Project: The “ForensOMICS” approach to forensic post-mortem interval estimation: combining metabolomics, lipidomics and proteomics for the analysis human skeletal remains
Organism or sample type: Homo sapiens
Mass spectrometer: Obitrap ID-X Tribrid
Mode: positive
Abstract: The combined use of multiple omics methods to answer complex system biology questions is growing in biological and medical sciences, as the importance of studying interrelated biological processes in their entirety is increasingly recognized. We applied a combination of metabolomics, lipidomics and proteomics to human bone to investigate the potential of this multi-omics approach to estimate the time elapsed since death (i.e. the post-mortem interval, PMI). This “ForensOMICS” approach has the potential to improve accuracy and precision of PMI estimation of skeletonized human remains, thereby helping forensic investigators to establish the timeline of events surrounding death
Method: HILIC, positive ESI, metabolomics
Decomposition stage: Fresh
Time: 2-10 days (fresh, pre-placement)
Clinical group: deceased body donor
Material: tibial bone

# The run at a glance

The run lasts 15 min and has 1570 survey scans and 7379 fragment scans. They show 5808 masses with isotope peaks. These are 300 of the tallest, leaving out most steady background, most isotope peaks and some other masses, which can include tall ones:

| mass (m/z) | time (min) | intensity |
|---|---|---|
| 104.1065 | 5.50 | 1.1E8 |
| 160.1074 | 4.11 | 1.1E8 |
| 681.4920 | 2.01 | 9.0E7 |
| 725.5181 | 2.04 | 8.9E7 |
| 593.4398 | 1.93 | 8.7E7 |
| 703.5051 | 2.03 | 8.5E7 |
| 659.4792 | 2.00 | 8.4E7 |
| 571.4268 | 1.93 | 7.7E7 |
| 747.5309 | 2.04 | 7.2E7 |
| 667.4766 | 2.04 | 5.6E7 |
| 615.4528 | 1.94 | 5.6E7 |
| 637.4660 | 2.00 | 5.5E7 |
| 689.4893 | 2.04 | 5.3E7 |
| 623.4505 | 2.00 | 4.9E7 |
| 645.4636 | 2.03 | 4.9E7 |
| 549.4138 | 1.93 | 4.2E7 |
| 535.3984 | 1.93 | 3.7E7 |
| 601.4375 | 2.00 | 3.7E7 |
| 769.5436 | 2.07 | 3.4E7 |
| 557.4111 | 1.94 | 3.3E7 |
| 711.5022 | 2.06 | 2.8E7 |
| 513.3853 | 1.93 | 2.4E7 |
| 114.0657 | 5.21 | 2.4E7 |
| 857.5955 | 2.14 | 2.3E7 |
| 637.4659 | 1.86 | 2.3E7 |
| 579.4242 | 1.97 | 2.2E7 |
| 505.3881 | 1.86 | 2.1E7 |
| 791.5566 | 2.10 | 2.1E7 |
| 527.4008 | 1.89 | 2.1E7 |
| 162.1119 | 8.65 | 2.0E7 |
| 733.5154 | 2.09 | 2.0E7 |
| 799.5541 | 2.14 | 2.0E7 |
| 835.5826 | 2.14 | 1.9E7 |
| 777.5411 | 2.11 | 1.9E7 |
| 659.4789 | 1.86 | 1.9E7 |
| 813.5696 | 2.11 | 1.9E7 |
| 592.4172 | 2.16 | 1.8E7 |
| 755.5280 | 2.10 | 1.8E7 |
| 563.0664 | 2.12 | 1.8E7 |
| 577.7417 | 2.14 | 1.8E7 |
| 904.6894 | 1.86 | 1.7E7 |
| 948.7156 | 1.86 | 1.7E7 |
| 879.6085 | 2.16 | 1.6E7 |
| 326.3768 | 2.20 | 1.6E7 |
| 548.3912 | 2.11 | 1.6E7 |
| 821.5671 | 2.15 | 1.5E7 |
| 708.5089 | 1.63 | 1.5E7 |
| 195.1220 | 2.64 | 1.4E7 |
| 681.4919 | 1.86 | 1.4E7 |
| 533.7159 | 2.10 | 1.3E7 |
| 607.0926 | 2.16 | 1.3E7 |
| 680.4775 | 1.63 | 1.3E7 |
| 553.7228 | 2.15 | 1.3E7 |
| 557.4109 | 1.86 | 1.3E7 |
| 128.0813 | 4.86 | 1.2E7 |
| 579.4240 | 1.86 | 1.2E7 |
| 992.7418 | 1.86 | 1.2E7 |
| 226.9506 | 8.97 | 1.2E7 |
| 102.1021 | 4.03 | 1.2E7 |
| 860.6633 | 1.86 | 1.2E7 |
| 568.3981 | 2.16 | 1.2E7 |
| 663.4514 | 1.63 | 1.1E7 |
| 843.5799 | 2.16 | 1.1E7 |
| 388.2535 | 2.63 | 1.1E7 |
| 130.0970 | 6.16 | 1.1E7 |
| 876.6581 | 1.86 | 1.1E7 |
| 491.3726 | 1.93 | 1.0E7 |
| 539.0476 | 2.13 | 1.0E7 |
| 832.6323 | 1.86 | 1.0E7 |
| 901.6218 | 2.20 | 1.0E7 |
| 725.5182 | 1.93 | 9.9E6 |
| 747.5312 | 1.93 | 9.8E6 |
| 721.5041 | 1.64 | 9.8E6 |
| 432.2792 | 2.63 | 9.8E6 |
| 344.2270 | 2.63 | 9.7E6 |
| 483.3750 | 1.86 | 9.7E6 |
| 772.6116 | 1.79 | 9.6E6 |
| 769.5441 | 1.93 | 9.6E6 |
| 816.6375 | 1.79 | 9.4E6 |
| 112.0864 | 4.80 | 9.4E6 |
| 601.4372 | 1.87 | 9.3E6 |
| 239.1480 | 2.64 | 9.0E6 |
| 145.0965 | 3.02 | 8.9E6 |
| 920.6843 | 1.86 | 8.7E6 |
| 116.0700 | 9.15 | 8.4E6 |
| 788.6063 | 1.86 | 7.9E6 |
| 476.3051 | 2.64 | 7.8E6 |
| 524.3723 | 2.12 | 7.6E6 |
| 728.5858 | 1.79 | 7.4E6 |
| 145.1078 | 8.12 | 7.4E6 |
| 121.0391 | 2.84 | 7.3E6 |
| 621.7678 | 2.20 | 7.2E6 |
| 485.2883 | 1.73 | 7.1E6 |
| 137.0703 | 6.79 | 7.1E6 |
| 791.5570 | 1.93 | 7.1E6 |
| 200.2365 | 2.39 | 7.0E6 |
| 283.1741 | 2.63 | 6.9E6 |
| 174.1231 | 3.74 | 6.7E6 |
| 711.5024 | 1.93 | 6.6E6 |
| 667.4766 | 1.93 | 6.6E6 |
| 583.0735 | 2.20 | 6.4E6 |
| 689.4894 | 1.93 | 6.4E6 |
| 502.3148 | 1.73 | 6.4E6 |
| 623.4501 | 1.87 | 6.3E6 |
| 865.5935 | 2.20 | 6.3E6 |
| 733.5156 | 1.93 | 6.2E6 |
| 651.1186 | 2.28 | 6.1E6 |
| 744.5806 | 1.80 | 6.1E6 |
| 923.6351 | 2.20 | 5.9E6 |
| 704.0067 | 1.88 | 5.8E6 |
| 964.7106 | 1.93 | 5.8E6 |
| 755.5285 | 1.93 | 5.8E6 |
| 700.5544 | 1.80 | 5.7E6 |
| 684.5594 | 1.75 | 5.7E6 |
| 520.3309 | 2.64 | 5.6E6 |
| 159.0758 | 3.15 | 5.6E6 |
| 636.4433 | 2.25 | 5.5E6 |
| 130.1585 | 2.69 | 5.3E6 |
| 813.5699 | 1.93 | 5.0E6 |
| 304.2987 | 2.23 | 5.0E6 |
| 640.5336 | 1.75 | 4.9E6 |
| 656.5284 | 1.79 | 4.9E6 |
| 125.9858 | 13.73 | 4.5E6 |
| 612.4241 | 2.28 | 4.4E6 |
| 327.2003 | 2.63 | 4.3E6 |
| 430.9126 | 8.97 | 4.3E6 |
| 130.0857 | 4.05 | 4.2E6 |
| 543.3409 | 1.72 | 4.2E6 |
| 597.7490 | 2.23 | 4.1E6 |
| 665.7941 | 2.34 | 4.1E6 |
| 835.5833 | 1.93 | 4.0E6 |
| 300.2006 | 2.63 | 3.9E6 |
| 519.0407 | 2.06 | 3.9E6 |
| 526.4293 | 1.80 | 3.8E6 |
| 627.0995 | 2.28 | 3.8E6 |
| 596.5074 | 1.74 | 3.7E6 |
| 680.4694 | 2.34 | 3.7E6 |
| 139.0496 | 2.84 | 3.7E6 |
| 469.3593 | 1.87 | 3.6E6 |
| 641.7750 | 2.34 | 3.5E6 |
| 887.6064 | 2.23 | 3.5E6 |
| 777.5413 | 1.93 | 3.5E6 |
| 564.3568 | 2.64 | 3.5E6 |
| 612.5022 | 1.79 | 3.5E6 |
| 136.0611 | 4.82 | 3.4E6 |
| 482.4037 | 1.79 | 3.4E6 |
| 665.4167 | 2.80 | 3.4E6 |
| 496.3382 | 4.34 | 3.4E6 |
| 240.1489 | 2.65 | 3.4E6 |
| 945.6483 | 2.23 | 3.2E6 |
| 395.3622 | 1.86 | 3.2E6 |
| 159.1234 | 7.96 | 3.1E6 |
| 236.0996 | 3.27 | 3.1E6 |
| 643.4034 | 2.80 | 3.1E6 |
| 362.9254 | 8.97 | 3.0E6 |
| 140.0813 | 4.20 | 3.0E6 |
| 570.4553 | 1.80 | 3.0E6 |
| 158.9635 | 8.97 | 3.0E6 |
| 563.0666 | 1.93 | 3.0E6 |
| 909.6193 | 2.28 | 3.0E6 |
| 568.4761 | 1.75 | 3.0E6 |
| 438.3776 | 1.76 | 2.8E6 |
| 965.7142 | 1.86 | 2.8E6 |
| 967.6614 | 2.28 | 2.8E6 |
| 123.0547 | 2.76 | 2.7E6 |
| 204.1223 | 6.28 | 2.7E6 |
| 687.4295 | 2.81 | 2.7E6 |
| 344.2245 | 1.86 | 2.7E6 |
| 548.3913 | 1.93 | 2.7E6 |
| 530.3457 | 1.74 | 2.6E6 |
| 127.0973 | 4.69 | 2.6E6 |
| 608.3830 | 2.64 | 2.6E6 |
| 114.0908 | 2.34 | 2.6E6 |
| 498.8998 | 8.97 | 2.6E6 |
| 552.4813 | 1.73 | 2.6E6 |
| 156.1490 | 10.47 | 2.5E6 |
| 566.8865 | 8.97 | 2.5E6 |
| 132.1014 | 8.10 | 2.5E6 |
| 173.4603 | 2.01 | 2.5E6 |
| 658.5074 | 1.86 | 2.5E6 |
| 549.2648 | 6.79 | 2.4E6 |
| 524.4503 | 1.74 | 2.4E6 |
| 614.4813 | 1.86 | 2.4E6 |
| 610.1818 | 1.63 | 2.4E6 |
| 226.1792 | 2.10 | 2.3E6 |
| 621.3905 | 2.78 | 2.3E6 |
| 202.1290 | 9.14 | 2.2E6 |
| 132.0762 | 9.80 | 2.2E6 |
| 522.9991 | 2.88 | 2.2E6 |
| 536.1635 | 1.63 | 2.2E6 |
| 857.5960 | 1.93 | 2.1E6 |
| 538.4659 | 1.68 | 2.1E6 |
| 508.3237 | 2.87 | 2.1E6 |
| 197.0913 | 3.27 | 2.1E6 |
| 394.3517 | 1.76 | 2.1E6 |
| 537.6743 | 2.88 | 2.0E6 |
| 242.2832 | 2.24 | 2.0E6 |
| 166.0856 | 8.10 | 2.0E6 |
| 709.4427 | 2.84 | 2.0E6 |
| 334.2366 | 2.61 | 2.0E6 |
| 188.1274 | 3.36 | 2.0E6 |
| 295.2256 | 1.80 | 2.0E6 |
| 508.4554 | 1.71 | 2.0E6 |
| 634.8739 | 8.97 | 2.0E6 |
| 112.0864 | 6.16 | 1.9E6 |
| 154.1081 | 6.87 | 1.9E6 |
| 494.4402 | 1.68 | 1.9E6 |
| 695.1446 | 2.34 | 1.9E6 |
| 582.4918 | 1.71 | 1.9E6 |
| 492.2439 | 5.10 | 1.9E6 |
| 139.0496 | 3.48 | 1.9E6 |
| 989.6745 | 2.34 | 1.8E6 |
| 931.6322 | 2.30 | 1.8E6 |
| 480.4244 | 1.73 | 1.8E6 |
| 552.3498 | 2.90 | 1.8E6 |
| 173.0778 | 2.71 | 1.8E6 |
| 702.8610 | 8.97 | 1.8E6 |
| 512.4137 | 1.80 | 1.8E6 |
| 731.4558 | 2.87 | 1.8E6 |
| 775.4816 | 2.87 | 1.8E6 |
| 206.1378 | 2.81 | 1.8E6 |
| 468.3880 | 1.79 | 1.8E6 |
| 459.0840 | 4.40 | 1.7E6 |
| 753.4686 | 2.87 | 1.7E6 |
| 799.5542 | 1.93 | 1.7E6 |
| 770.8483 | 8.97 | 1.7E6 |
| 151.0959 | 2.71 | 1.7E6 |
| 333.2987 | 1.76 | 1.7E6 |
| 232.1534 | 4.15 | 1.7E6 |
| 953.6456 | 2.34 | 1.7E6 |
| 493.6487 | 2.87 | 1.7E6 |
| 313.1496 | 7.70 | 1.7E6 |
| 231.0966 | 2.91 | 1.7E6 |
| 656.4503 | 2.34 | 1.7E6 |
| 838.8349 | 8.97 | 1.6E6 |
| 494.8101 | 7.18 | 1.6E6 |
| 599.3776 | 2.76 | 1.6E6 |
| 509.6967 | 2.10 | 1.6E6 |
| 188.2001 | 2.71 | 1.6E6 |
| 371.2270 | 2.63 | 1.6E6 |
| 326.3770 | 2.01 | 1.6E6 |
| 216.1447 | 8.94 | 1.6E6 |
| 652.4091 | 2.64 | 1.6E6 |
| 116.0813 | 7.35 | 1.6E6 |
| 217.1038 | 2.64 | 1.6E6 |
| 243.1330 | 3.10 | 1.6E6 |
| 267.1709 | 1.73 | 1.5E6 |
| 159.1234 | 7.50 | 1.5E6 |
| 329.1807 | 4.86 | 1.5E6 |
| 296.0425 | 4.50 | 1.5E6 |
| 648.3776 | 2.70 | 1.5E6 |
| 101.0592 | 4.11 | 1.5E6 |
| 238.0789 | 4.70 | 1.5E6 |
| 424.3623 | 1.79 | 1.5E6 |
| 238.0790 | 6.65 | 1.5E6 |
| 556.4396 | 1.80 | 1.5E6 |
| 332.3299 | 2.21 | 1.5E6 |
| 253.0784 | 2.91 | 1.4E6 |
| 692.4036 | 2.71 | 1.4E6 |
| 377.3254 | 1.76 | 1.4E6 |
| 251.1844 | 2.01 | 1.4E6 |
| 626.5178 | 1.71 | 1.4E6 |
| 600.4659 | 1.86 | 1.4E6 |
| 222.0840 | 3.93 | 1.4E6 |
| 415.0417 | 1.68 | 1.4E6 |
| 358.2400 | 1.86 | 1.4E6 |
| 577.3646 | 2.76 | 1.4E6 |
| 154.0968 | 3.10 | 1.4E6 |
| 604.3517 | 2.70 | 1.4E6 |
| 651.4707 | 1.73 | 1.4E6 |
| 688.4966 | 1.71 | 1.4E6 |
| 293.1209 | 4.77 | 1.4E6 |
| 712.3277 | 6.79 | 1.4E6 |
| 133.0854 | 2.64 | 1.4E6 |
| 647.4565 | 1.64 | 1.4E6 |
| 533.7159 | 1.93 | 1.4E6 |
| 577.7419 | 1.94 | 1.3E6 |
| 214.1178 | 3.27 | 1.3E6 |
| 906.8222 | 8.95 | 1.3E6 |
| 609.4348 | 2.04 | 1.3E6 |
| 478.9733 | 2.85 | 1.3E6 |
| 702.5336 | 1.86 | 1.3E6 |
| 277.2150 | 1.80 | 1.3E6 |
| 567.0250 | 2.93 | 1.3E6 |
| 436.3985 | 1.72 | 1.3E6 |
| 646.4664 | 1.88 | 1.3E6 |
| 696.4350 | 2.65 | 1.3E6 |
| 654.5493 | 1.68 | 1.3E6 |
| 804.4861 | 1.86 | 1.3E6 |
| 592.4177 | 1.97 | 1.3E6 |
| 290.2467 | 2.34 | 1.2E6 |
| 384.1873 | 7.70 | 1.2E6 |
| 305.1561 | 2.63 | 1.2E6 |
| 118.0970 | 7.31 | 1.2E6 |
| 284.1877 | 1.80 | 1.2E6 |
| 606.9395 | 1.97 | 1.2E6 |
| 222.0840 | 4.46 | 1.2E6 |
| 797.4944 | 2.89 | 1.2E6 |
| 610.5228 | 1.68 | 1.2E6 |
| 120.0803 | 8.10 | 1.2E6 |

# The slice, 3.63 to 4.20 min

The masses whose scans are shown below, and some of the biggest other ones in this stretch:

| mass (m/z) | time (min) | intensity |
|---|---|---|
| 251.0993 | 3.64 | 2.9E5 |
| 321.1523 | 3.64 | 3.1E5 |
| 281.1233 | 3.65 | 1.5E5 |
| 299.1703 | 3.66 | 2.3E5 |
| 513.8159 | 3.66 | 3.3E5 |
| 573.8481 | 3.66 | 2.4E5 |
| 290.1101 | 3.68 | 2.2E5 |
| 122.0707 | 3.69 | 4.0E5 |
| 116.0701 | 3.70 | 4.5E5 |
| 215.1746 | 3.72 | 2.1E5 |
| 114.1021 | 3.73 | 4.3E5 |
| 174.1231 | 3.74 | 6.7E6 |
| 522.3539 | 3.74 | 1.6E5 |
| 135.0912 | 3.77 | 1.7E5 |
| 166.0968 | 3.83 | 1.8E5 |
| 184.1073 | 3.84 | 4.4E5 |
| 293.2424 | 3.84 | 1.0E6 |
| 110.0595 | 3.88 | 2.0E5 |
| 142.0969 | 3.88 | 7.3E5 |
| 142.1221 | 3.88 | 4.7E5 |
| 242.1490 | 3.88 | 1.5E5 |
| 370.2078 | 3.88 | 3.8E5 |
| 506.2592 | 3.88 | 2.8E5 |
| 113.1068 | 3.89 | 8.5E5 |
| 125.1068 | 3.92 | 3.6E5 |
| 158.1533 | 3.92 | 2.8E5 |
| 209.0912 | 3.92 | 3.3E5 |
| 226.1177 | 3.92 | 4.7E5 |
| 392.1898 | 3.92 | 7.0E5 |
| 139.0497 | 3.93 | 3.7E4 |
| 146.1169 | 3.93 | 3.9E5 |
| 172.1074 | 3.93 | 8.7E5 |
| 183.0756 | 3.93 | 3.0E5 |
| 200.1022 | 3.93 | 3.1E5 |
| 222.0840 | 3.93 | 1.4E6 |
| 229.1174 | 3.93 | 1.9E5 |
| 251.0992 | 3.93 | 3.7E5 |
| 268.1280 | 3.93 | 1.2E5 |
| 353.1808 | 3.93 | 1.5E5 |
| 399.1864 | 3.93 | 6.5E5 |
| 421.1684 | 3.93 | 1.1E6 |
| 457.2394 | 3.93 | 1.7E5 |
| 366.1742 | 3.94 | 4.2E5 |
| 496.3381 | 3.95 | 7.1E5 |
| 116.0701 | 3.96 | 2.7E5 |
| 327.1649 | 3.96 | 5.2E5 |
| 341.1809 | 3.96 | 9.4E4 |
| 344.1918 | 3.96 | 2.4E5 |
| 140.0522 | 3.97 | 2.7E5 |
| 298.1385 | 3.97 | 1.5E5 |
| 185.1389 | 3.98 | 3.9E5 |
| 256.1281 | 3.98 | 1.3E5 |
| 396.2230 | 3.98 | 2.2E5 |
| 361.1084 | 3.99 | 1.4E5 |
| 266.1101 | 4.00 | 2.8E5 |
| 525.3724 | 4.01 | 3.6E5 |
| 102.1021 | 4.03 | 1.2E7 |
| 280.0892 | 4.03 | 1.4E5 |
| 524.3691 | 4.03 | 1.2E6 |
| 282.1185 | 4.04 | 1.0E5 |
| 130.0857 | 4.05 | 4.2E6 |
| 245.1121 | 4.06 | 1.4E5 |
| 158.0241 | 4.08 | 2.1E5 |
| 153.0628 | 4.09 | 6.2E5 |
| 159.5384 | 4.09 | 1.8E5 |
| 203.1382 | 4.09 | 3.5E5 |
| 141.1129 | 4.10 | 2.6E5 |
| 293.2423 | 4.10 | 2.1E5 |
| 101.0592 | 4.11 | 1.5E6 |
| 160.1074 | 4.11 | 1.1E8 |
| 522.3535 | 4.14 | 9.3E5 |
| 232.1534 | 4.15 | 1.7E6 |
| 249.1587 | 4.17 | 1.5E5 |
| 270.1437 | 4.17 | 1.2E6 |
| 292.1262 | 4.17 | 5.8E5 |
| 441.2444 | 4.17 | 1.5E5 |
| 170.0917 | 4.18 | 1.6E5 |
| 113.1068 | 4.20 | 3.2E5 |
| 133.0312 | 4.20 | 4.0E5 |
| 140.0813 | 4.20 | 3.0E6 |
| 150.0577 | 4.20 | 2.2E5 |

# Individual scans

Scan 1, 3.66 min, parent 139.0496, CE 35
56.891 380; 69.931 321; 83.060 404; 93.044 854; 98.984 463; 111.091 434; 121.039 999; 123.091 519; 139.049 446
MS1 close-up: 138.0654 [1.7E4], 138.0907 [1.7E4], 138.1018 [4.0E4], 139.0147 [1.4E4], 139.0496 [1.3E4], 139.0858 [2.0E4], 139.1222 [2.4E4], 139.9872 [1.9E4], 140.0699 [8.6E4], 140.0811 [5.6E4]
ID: [M+H]+ of C6H6N2O2; best candidate, uncertain: Urocanic acid, O=C(O)C=Cc1cnc[nH]1. This scan alone may not settle the call. (p = 0.57) The spectrum may be mixed.
Possible structures for C6H6N2O2 [M+H]+ (probability): Urocanic acid, O=C(O)C=Cc1cnc[nH]1, p=57%; 4-aminonicotinic acid, Nc1ccncc1C(=O)O, p=3%; Nicoxamat, O=C(NO)c1cccnc1, p=3%; not listed, p=37%
Fragment ions: 83.060: C4H7N2+ loss of C2O2; 93.044: C5H5N2+ loss of CH2O2; 121.039: C6H5N2O+ loss of H2O; 139.049: C6H7N2O2+ (precursor)

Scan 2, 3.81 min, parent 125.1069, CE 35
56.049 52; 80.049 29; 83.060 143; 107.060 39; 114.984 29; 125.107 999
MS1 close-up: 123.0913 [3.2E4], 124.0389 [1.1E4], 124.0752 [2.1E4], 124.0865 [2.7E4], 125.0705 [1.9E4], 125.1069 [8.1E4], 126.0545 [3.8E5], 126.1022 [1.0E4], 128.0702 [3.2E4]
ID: Composition C7H13N2+; not identified further. (p = 1.00).
Fragment ions: 56.049: C3H6N+ loss of C4H7N; 80.049: C5H6N+ loss of C2H7N; 83.060: C4H7N2+ loss of C3H6; 125.107: C7H13N2+ (precursor)

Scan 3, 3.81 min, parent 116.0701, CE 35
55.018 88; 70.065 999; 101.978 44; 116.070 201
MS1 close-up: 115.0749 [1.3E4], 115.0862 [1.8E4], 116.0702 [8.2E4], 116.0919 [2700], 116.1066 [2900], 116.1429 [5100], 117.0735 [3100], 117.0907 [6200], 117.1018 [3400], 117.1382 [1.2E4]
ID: Composition C5H10NO2+; not identified further. May be an in-source fragment. (p = 1.00).
Fragment ions: 55.018: C3H3O+ loss of C2H7NO; 70.065: C4H8N+ loss of CH2O2; 116.070: C5H10NO2+ (precursor)

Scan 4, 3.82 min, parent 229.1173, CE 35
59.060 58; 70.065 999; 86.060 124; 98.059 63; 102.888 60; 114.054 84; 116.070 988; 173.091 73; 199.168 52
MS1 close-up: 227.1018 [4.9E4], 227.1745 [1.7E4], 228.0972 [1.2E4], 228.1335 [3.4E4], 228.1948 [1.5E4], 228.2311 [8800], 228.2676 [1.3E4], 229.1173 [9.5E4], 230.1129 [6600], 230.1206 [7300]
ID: C10H17N2O4+; most likely C10H16N2O4 as [M+H]+. No structure assigned. (p = 1.00).
Possible structures for C10H16N2O4 [M+H]+ (probability): 1-[2-(propanoylamino)acetyl]pyrrolidine-2-carboxylic acid, CCC(=O)NCC(=O)N1CCCC1C(=O)O (in silico), p=22%; not listed, p=78%
Fragment ions: 59.060: C2H7N2+; 70.065: C4H8N+; 86.060: C4H8NO+; 98.059: C5H8NO+; 114.054: C5H8NO2+; 116.070: C5H10NO2+; 173.091: C7H13N2O3+ loss of C3H4O

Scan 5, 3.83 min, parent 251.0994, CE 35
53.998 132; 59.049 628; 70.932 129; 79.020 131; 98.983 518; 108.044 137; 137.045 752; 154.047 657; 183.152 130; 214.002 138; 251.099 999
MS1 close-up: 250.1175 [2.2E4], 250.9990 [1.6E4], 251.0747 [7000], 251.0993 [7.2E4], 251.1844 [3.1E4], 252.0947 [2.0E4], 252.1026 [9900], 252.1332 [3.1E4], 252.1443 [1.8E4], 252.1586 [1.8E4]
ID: Composition C10H16N2NaO4+; not identified further. Another ion of the same compound would help confirm this. (p = 0.98).
Fragment ions: 59.049: C3H7O+; 108.044: C6H6NO+; 154.047: C5H9NNaO3+ loss of C5H7NO; 251.099: C10H16N2NaO4+ (precursor)

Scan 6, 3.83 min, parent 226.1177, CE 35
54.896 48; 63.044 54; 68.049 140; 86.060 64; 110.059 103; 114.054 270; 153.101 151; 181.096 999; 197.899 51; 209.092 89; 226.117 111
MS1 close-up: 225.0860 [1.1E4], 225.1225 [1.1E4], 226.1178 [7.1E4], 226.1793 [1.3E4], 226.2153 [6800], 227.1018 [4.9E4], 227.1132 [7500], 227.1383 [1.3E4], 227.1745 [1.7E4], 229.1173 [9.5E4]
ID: Composition C10H16N3O3+; not identified further. (p = 1.00).
Fragment ions: 63.044: C2H7O2+; 68.049: C4H6N+; 86.060: C4H8NO+; 110.059: C6H8NO+; 114.054: C5H8NO2+; 153.101: C8H13N2O+ loss of C2H3NO2; 181.096: C9H13N2O2+ loss of CH3NO; 209.092: C10H13N2O3+ loss of NH3; 226.117: C10H16N3O3+ (precursor)

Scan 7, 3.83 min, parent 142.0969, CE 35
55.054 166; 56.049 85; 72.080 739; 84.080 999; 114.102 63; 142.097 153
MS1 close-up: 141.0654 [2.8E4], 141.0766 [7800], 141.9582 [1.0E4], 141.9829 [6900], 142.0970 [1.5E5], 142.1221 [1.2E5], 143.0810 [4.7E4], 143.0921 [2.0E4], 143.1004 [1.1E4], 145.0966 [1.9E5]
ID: C6H12N3O+; most likely C6H11N3O as [M+H]+. No structure assigned. (p = 0.88) The spectrum may be mixed.
Possible structures for C6H11N3O [M+H]+ (probability): 2-amino-4-propan-2-yl-1,4-dihydroimidazol-5-one, CC(C)C1N=C(N)NC1=O, p=4%; 2-amino-4-propyl-1,4-dihydroimidazol-5-one, CCCC1N=C(N)NC1=O, p=3%; 4-amino-5-ethyl-5-methyl-1H-imidazol-2-one, CCC1(C)NC(=O)N=C1N, p=3%; 2-amino-4-ethyl-4-methyl-1H-imidazol-5-one, CCC1(C)N=C(N)NC1=O, p=3%; not listed, p=87%
Fragment ions: 55.054: C4H7+ loss of C2H5N3O; 56.049: C3H6N+ loss of C3H6N2O; 72.080: C4H10N+ loss of C2H2N2O; 84.080: C5H10N+ loss of CH2N2O; 114.102: C5H12N3+ loss of CO; 142.097: C6H12N3O+ (precursor)

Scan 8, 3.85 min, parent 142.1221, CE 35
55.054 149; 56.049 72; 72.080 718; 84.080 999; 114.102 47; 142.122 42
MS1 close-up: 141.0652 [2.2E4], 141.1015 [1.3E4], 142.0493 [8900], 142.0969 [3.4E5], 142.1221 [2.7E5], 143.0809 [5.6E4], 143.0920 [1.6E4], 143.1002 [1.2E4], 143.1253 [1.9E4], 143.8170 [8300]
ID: Composition C8H16NO+; not identified further. May be an in-source fragment. (p = 1.00).
Fragment ions: 55.054: C4H7+ loss of C4H9NO; 56.049: C3H6N+ loss of C5H10O; 72.080: C4H10N+ loss of C4H6O; 84.080: C5H10N+ loss of C3H6O; 142.122: C8H16NO+ (precursor)

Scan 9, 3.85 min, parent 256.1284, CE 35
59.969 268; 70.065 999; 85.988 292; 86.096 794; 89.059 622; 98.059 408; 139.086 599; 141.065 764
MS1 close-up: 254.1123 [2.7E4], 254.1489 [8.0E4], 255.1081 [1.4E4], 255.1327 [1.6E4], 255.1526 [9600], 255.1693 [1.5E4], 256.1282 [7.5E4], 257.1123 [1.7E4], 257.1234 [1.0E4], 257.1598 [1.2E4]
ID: Tentative composition C11H18N3O4+. (p = 0.51).
Fragment ions: 70.065: C4H8N+; 86.096: C5H12N+; 89.059: C4H9O2+; 98.059: C5H8NO+; 139.086: C7H11N2O+; 141.065: C6H9N2O2+

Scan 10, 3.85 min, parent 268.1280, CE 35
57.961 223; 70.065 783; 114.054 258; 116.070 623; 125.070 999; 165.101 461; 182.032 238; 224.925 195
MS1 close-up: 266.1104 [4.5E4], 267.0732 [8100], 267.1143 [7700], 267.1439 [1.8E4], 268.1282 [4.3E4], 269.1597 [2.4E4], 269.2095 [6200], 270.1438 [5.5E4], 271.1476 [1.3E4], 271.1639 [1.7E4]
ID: C12H18N3O4+; most likely C12H17N3O4 as [M+H]+. No structure assigned. (p = 0.81). Class: Carboxylic acids and derivatives.
Fragment ions: 70.065: C4H8N+; 114.054: C5H8NO2+; 116.070: C5H10NO2+; 125.070: C6H9N2O+; 165.101: C9H13N2O+; 182.032: C7H6N2O4+•

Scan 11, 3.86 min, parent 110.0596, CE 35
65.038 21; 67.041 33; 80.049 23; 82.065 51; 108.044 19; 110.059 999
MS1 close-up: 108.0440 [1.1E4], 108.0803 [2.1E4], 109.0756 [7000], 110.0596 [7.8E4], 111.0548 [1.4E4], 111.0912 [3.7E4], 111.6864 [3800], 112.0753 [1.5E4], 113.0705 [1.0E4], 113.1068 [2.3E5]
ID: C6H8NO+; most likely C6H7NO as [M+H]+. No structure assigned. (p = 0.78).
Possible structures for C6H7NO [M+H]+ (probability): Cn1cccc1C=O, p=41%; not listed, p=59%
Fragment ions: 65.038: C5H5+ loss of CH3NO; 80.049: C5H6N+ loss of CH2O; 82.065: C5H8N+ loss of CO; 110.059: C6H8NO+ (precursor)

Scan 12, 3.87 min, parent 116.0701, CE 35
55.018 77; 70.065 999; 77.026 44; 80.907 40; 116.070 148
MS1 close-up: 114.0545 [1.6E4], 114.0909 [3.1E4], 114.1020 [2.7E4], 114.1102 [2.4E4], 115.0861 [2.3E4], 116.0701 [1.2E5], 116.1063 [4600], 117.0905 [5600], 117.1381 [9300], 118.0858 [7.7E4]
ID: Composition C5H10NO2+; not identified further. (p = 1.00). Class: Carboxylic acids and derivatives. May be an in-source fragment.
Fragment ions: 55.018: C3H3O+ loss of C2H7NO; 70.065: C4H8N+ loss of CH2O2; 116.070: C5H10NO2+ (precursor)

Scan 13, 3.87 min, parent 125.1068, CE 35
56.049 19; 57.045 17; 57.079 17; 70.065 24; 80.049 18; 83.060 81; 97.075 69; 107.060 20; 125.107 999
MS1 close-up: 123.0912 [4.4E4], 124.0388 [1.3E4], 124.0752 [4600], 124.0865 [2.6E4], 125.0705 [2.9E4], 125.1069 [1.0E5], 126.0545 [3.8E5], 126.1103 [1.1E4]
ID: Composition C7H13N2+; not identified further. (p = 1.00).
Fragment ions: 56.049: C3H6N+ loss of C4H7N; 57.045: C2H5N2+ loss of C5H8; 70.065: C4H8N+ loss of C3H5N; 80.049: C5H6N+ loss of C2H7N; 83.060: C4H7N2+ loss of C3H6; 97.075: C5H9N2+ loss of C2H4; 125.107: C7H13N2+ (precursor)

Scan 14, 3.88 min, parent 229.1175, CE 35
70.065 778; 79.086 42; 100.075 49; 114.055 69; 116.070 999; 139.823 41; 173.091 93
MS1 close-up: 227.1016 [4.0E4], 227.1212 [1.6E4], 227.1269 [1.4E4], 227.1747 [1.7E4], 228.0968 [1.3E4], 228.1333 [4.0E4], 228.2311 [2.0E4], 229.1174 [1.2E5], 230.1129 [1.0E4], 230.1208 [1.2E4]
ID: C10H17N2O4+; most likely C10H16N2O4 as [M+H]+. No structure assigned. (p = 1.00). Class: Carboxylic acids and derivatives.
Possible structures for C10H16N2O4 [M+H]+ (probability): 1-[2-(propanoylamino)acetyl]pyrrolidine-2-carboxylic acid, CCC(=O)NCC(=O)N1CCCC1C(=O)O (in silico), p=22%; not listed, p=78%
Fragment ions: 70.065: C4H8N+; 100.075: C5H10NO+; 114.055: C5H8NO2+; 116.070: C5H10NO2+; 173.091: C7H13N2O3+ loss of C3H4O

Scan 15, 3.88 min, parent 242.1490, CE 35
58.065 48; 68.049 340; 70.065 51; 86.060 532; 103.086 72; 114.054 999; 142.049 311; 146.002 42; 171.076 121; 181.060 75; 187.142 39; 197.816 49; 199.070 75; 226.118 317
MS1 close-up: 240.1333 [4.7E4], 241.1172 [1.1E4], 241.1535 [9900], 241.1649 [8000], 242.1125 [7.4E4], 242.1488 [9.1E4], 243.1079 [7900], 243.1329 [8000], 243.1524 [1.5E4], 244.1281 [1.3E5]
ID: Tentative composition C11H20N3O3+. (p = 0.52).
Fragment ions: 58.065: C3H8N+; 68.049: C4H6N+; 70.065: C4H8N+; 86.060: C4H8NO+; 103.086: C4H11N2O+; 114.054: C5H8NO2+; 142.049: C6H8NO3+; 171.076: C7H11N2O3+ loss of C4H9N; 226.118: C10H16N3O3+ loss of CH4

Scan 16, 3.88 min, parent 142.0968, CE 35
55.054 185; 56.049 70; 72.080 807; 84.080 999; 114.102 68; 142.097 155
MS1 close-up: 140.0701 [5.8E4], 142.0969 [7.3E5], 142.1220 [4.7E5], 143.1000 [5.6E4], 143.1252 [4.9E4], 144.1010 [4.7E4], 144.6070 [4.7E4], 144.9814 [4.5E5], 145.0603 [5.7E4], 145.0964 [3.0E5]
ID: Composition C6H12N3O+; not identified further. (p = 0.99).
Fragment ions: 55.054: C4H7+ loss of C2H5N3O; 56.049: C3H6N+ loss of C3H6N2O; 72.080: C4H10N+ loss of C2H2N2O; 84.080: C5H10N+ loss of CH2N2O; 114.102: C5H12N3+ loss of CO; 142.097: C6H12N3O+ (precursor)

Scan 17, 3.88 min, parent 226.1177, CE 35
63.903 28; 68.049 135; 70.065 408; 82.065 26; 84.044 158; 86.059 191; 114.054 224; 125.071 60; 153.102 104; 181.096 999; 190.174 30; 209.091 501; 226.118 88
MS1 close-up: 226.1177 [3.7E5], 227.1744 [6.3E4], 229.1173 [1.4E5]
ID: Composition C10H16N3O3+; not identified further. (p = 1.00).
Fragment ions: 68.049: C4H6N+; 70.065: C4H8N+; 84.044: C4H6NO+; 86.059: C4H8NO+; 114.054: C5H8NO2+; 125.071: C6H9N2O+; 153.102: C8H13N2O+ loss of C2H3NO2; 181.096: C9H13N2O2+ loss of CH3NO; 209.091: C10H13N2O3+ loss of NH3; 226.118: C10H16N3O3+ (precursor)

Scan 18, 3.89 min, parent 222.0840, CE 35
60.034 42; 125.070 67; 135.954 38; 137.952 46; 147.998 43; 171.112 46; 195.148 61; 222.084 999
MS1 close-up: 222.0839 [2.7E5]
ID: Composition C8H13N3NaO3+; not identified further. Another ion of the same compound would help confirm this.

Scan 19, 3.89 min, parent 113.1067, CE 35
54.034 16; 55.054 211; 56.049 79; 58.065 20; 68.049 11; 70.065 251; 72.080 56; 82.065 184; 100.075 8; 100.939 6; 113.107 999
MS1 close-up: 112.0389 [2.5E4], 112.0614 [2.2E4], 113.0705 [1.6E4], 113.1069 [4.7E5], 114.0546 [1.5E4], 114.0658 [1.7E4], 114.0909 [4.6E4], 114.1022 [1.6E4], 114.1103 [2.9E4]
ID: C6H13N2+; most likely C6H12N2 as [M+H]+. No structure assigned. (p = 0.95).
Fragment ions: 54.034: C3H4N+ loss of C3H9N; 55.054: C4H7+ loss of C2H6N2; 56.049: C3H6N+ loss of C3H7N; 58.065: C3H8N+ loss of C3H5N; 68.049: C4H6N+ loss of C2H7N; 70.065: C4H8N+ loss of C2H5N; 72.080: C4H10N+ loss of C2H3N; 82.065: C5H8N+ loss of CH5N; 113.107: C6H13N2+ (precursor)

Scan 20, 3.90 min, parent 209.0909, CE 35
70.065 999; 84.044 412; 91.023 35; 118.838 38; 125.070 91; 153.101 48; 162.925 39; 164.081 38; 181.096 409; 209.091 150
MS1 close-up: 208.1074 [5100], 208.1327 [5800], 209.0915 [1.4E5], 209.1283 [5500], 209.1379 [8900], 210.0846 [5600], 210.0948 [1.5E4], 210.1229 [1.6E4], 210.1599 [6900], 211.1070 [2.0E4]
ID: Appears at about the same time as scan 17, whose fragments include this mass, so it may be a piece broken off in the ion source. From this scan alone: Composition C10H13N2O3+; not identified further. (p = 1.00).
Possible structures (probability): 1,7-diazatricyclo[7.3.0.03,7]dodecane-2,6,8-trione, O=C1C2CCC(=O)N2C(=O)C2CCCN12 as [M+H]+, p=21%; Cyclo(Pro-Glu), O=C(O)CCC1NC(=O)C2CCCN2C1=O as [M+H-H2O]+, p=10%; PyroGlu-Pro, O=C1CCC(C(=O)N2CCCC2C(=O)O)N1 as [M+H-H2O]+, p=6%; not listed, p=63%
Fragment ions: 70.065: C4H8N+; 84.044: C4H6NO+; 125.070: C6H9N2O+ loss of C4H4O2; 153.101: C8H13N2O+ loss of C2O2; 181.096: C9H13N2O2+ loss of CO; 209.091: C10H13N2O3+ (precursor)

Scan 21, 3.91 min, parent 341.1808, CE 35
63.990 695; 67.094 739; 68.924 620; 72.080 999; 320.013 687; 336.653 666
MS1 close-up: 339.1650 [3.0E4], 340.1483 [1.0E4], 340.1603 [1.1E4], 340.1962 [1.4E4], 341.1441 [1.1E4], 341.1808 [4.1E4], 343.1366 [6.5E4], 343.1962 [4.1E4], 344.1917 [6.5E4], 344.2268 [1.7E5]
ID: Tentative composition C15H25N4O5+. Another ion of the same compound would help confirm this. Much of the strong signal is not assigned to this ion.

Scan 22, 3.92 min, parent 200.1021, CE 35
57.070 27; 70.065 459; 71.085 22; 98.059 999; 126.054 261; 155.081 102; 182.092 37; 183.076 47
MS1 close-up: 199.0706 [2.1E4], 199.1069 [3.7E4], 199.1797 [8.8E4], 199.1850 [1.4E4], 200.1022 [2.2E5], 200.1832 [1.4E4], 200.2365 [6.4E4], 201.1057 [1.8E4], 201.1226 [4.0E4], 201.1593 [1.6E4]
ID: [M+H]+ of C8H13N3O3; a weak lead is N-(2-amino-2-oxoethyl)-1-formylpyrrolidine-2-carboxamide, NC(=O)CNC(=O)C1CCCN1C=O or something close to it. (p = 0.59). Class: Carboxylic acids and derivatives.
Fragment ions: 70.065: C4H8N+; 98.059: C5H8NO+; 126.054: C6H8NO2+ loss of C2H6N2O; 155.081: C7H11N2O2+ loss of CH3NO; 183.076: C8H11N2O3+ loss of NH3

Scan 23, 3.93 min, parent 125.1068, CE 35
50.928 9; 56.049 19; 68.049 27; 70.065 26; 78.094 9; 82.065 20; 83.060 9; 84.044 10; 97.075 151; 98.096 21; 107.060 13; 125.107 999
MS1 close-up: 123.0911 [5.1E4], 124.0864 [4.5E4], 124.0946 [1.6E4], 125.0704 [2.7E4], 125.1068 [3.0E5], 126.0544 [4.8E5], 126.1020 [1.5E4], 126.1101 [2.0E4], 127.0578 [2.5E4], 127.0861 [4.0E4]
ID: Composition C7H13N2+; not identified further. (p = 1.00).
Fragment ions: 56.049: C3H6N+ loss of C4H7N; 68.049: C4H6N+ loss of C3H7N; 70.065: C4H8N+ loss of C3H5N; 82.065: C5H8N+ loss of C2H5N; 83.060: C4H7N2+ loss of C3H6; 97.075: C5H9N2+ loss of C2H4; 98.096: C6H12N+ loss of HCN; 125.107: C7H13N2+ (precursor)

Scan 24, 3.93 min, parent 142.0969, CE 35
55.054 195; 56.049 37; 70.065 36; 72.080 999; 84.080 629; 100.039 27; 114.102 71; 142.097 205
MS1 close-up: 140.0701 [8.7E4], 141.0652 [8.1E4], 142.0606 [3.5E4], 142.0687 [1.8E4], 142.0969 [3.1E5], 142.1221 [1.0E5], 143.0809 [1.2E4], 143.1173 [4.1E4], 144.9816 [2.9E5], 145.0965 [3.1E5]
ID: C6H12N3O+; most likely C6H11N3O as [M+H]+. No structure assigned. (p = 0.87).
Possible structures for C6H11N3O [M+H]+ (probability): 2-amino-4-propan-2-yl-1,4-dihydroimidazol-5-one, CC(C)C1N=C(N)NC1=O, p=4%; 2-amino-4-propyl-1,4-dihydroimidazol-5-one, CCCC1N=C(N)NC1=O, p=3%; 4-amino-5-ethyl-5-methyl-1H-imidazol-2-one, CCC1(C)NC(=O)N=C1N, p=3%; 2-amino-4-ethyl-4-methyl-1H-imidazol-5-one, CCC1(C)N=C(N)NC1=O, p=3%; not listed, p=87%
Fragment ions: 55.054: C4H7+ loss of C2H5N3O; 72.080: C4H10N+ loss of C2H2N2O; 84.080: C5H10N+ loss of CH2N2O; 114.102: C5H12N3+ loss of CO; 142.097: C6H12N3O+ (precursor)

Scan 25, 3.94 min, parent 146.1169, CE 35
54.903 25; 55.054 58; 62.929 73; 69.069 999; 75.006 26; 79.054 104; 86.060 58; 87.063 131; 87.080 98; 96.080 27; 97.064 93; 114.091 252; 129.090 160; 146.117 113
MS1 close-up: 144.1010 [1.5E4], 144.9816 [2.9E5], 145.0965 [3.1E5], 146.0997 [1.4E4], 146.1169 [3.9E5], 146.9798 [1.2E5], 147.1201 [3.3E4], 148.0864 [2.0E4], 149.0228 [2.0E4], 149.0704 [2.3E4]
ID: Composition C7H16NO2+; not identified further. (p = 1.00).
Fragment ions: 55.054: C4H7+ loss of C3H9NO2; 69.069: C5H9+ loss of C2H7NO2; 79.054: C6H7+; 86.060: C4H8NO+ loss of C3H8O; 87.080: C5H11O+ loss of C2H5NO; 97.064: C6H9O+; 114.091: C6H12NO+ loss of CH4O; 129.090: C7H13O2+ loss of NH3; 146.117: C7H16NO2+ (precursor)

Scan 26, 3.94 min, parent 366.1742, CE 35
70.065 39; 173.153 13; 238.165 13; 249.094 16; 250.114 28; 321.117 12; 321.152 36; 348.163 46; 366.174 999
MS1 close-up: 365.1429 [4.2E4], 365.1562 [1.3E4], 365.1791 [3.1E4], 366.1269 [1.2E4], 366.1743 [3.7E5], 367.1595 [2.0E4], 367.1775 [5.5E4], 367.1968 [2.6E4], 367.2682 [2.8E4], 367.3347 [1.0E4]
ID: Best formula C15H27NO9 as [M+H]+; not identified further.
Fragment ions: 70.065: C4H8N+; 173.153: C10H21O2+; 321.117: C13H21O9+ loss of C2H7N; 321.152: C14H25O8+ loss of CH3NO; 348.163: C15H26NO8+ loss of H2O; 366.174: C15H28NO9+ (precursor)

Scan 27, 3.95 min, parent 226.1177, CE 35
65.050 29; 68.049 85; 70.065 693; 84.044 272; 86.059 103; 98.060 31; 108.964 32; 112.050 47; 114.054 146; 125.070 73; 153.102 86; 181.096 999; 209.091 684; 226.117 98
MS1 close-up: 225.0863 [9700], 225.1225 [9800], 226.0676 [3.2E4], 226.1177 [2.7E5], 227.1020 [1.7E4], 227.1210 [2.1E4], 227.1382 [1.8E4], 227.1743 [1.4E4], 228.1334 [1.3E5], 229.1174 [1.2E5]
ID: Composition C10H16N3O3+; not identified further. (p = 1.00).
Fragment ions: 68.049: C4H6N+; 70.065: C4H8N+; 84.044: C4H6NO+; 86.059: C4H8NO+; 112.050: C4H6N3O+; 114.054: C5H8NO2+; 125.070: C6H9N2O+; 153.102: C8H13N2O+ loss of C2H3NO2; 181.096: C9H13N2O2+ loss of CH3NO; 209.091: C10H13N2O3+ loss of NH3; 226.117: C10H16N3O3+ (precursor)

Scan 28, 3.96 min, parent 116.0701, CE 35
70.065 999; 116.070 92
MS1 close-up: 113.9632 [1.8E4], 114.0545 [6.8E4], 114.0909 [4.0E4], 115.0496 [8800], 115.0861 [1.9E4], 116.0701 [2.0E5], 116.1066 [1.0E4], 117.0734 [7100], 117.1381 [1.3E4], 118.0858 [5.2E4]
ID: [M+H]+ of C5H9NO2; probably Proline, O=C(O)C1CCCN1 or a near isomer. (p = 0.77).
Possible structures for C5H9NO2 [M+H]+ (probability): Proline, O=C(O)C1CCCN1, p=38%; 2-(prop-1-enylamino)acetic acid, CC=CNCC(=O)O, p=3%; not listed, p=59%
Fragment ions: 70.065: C4H8N+ loss of CH2O2; 116.070: C5H10NO2+ (precursor)

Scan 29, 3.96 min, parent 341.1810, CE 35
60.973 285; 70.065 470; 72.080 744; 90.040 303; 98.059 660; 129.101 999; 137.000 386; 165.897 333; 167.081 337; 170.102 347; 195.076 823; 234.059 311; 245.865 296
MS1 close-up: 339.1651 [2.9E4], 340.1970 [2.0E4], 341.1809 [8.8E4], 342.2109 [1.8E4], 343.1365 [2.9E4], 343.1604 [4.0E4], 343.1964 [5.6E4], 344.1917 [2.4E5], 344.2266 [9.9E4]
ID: Tentative composition C15H25N4O5+. Another ion of the same compound would help confirm this. (p = 0.50).
Fragment ions: 70.065: C4H8N+; 72.080: C4H10N+; 98.059: C5H8NO+; 129.101: C6H13N2O+; 167.081: C8H11N2O2+; 195.076: C9H11N2O3+

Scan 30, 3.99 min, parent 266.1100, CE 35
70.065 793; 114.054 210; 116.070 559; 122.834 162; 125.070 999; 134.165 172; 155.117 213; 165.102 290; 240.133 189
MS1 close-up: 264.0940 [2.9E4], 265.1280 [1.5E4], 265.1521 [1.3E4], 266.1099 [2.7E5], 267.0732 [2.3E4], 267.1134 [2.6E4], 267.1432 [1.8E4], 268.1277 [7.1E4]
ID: Composition C10H17N3NaO4+; not identified further. Another ion of the same compound would help confirm this. (p = 0.97).
Fragment ions: 70.065: C4H8N+; 114.054: C5H8NO2+; 116.070: C5H10NO2+; 125.070: C6H9N2O+; 155.117: C8H15N2O+; 165.102: C9H13N2O+

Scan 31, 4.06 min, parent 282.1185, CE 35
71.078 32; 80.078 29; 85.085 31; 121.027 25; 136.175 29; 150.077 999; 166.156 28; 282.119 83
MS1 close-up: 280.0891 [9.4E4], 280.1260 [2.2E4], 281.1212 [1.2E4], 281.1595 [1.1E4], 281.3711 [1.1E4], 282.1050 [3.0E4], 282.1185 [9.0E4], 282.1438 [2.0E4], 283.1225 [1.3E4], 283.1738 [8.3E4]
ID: Composition C11H16N5O4+; not identified further. (p = 0.97).
Fragment ions: 150.077: C6H8N5+; 282.119: C11H16N5O4+ (precursor)

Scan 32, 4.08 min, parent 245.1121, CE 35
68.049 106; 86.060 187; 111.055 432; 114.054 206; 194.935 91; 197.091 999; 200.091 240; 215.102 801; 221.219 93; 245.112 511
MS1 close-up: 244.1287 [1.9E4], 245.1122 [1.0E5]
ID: Tentative composition C10H17N2O5+. (p = 0.78).
Fragment ions: 68.049: C4H6N+; 86.060: C4H8NO+; 111.055: C5H7N2O+; 114.054: C5H8NO2+; 197.091: C9H13N2O3+ loss of CH4O2; 200.091: C9H14NO4+ loss of CH3NO; 215.102: C9H15N2O4+ loss of CH2O; 245.112: C10H17N2O5+ (precursor)

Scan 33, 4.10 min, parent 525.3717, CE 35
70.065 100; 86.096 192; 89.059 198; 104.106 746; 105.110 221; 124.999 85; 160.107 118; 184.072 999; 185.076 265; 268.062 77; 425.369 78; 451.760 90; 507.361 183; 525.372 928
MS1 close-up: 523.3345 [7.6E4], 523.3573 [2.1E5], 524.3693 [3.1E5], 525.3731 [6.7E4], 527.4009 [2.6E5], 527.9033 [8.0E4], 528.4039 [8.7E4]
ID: Composition C26H55NO7P+; not identified further. The selected precursor is its M+1 isotope peak. (p = 0.98)

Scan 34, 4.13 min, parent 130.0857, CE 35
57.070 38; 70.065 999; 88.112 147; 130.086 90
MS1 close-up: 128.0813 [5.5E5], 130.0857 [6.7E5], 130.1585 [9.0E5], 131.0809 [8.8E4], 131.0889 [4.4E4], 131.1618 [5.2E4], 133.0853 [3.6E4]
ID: C6H12NO2+; most likely C6H11NO2 as [M+H]+. No structure assigned. (p = 0.99).
Possible structures for C6H11NO2 [M+H]+ (probability): Methyl D-prolinate, COC(=O)C1CCCN1, p=34%; O=C(O)CC1CCCN1, p=12%; not listed, p=54%
Fragment ions: 70.065: C4H8N+ loss of C2H4O2; 130.086: C6H12NO2+ (precursor)

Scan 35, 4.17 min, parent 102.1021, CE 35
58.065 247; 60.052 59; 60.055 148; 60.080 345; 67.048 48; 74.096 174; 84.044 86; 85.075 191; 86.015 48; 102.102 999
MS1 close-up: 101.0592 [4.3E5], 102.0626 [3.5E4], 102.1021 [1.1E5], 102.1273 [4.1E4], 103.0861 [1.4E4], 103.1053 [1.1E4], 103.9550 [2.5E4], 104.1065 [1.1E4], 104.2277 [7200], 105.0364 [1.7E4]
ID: C4H12N3+; most likely C4H11N3 as [M+H]+. No structure assigned. (p = 0.98).
Possible structures for C4H11N3 [M+H]+ (probability): 2-propylguanidine, CCCN=C(N)N, p=29%; not listed, p=71%
Fragment ions: 58.065: C3H8N+ loss of CH4N2; 60.080: C3H10N+ loss of CH2N2; 85.075: C4H9N2+ loss of NH3; 102.102: C4H12N3+ (precursor)

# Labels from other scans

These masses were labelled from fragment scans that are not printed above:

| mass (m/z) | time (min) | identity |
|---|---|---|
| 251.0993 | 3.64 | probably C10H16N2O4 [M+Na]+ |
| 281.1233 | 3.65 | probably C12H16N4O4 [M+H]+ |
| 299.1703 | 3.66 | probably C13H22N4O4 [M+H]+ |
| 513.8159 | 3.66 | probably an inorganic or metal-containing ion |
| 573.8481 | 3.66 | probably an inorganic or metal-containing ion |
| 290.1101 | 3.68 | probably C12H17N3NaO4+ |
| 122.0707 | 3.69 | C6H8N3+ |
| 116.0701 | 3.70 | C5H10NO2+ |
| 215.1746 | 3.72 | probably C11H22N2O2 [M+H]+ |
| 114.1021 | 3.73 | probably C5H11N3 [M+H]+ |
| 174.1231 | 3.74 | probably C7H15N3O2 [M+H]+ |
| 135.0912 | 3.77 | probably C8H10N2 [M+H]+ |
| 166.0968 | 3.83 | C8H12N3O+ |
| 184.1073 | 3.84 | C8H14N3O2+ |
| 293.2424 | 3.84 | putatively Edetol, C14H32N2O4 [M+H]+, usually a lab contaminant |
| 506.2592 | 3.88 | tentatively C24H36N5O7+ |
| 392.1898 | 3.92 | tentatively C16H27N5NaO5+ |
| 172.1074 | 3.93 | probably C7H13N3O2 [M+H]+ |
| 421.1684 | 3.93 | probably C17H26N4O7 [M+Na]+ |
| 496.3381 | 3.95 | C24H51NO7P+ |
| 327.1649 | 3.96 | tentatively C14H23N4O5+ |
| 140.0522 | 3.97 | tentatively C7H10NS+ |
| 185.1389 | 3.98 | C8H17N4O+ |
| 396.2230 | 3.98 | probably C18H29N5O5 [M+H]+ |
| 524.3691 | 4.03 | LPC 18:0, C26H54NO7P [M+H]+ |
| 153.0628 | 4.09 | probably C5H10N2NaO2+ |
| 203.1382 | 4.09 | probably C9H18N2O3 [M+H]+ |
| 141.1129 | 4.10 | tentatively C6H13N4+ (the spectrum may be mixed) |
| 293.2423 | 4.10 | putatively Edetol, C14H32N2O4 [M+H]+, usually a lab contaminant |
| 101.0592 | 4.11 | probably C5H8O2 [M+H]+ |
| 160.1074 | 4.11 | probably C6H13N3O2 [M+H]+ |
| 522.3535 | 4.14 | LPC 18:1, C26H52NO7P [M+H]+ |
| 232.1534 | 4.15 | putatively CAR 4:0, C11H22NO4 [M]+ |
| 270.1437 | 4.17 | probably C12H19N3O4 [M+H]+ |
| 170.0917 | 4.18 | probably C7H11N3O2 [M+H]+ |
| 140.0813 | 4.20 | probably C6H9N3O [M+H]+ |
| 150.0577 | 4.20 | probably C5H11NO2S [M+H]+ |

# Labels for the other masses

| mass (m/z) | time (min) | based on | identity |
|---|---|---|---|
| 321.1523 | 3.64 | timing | probably [M+Na]+ of the molecule that gives 299.1703 (C13H22N4O4) |
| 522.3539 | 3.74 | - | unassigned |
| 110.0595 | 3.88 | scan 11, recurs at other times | probably C6H7NO [M+H]+ (perhaps background, or a peak's tail) |
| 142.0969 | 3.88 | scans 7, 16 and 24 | probably C6H11N3O [M+H]+ (the spectrum may be mixed) |
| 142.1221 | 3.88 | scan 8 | C8H16NO+ |
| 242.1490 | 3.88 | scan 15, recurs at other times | tentatively C11H20N3O3+ (perhaps background, or a peak's tail) |
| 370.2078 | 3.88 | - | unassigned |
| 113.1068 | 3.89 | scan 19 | probably C6H12N2 [M+H]+ |
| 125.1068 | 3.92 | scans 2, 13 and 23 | C7H13N2+ |
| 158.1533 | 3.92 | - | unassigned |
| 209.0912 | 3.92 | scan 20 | C10H13N2O3+ |
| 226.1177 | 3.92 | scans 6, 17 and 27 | C10H16N3O3+ |
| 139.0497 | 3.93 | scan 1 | tentatively Urocanic acid, C6H6N2O2 [M+H]+ (the spectrum may be mixed) |
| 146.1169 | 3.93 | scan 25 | C7H16NO2+ |
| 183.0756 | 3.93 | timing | probably [M+H-NH3]+ of the molecule that gives 200.1022 (C8H13N3O3) |
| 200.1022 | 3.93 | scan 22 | tentatively N-(2-amino-2-oxoethyl)-1-formylpyrrolidine-2-carboxamide or an isomer, C8H13N3O3 [M+H]+ |
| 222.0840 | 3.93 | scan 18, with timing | probably [M+Na]+ of the molecule that gives 200.1022 (C8H13N3O3) |
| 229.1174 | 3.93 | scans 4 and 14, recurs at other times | probably C10H16N2O4 [M+H]+ (perhaps background, or a peak's tail) |
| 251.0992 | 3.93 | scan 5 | probably C10H16N2NaO4+ |
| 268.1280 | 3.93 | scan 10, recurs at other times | probably C12H17N3O4 [M+H]+ (perhaps background, or a peak's tail) |
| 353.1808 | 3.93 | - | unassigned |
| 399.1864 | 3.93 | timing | probably [M+H]+ of the molecule that gives 421.1684 (C17H26N4O7) |
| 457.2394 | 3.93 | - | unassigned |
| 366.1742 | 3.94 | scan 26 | probably C15H27NO9 [M+H]+ |
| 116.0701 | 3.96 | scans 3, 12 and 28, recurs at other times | likely Proline or an isomer, C5H9NO2 [M+H]+ (perhaps background, or a peak's tail) |
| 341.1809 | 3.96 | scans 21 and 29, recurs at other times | tentatively C15H25N4O5+ (the spectrum may be mixed) (perhaps background, or a peak's tail) |
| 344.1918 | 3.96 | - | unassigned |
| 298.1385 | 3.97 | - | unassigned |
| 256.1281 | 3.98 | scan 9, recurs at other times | tentatively C11H18N3O4+ (perhaps background, or a peak's tail) |
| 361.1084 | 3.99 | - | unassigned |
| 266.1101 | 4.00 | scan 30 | probably C10H17N3NaO4+ |
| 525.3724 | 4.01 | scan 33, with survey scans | probably an isotope peak of 524.3691 |
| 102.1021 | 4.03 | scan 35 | probably C4H11N3 [M+H]+ |
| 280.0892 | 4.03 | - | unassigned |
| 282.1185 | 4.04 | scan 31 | C11H16N5O4+ |
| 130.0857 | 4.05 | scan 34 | probably C6H11NO2 [M+H]+ |
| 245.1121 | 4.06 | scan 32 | tentatively C10H17N2O5+ |
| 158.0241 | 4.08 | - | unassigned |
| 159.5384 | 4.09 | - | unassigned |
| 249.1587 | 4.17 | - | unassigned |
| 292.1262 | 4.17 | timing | probably [M+Na]+ of the molecule that gives 270.1437 (C12H19N3O4) |
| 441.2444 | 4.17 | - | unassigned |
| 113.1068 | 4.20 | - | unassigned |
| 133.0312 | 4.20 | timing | probably [M+H-NH3]+ of the molecule that gives 150.0577 (C5H11NO2S) |

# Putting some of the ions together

- At 3.66 min, 2 masses probably come from one molecule, C13H22N4O4: 299.1703 [M+H]+ and 321.1523 [M+Na]+.
- At 3.93 min, 3 masses probably come from one molecule, tentatively N-(2-amino-2-oxoethyl)-1-formylpyrrolidine-2-carboxamide or an isomer (C8H13N3O3): 200.1022 [M+H]+, 222.0840 [M+Na]+ and 183.0756 [M+H-NH3]+.
- At 3.93 min, 2 masses probably come from one molecule, C17H26N4O7: 421.1684 [M+Na]+ and 399.1864 [M+H]+.
- At 4.17 min, 2 masses probably come from one molecule, C12H19N3O4: 270.1437 [M+H]+ and 292.1262 [M+Na]+.
- At 4.20 min, 2 masses probably come from one molecule, C5H11NO2S: 150.0577 [M+H]+ and 133.0312 [M+H-NH3]+.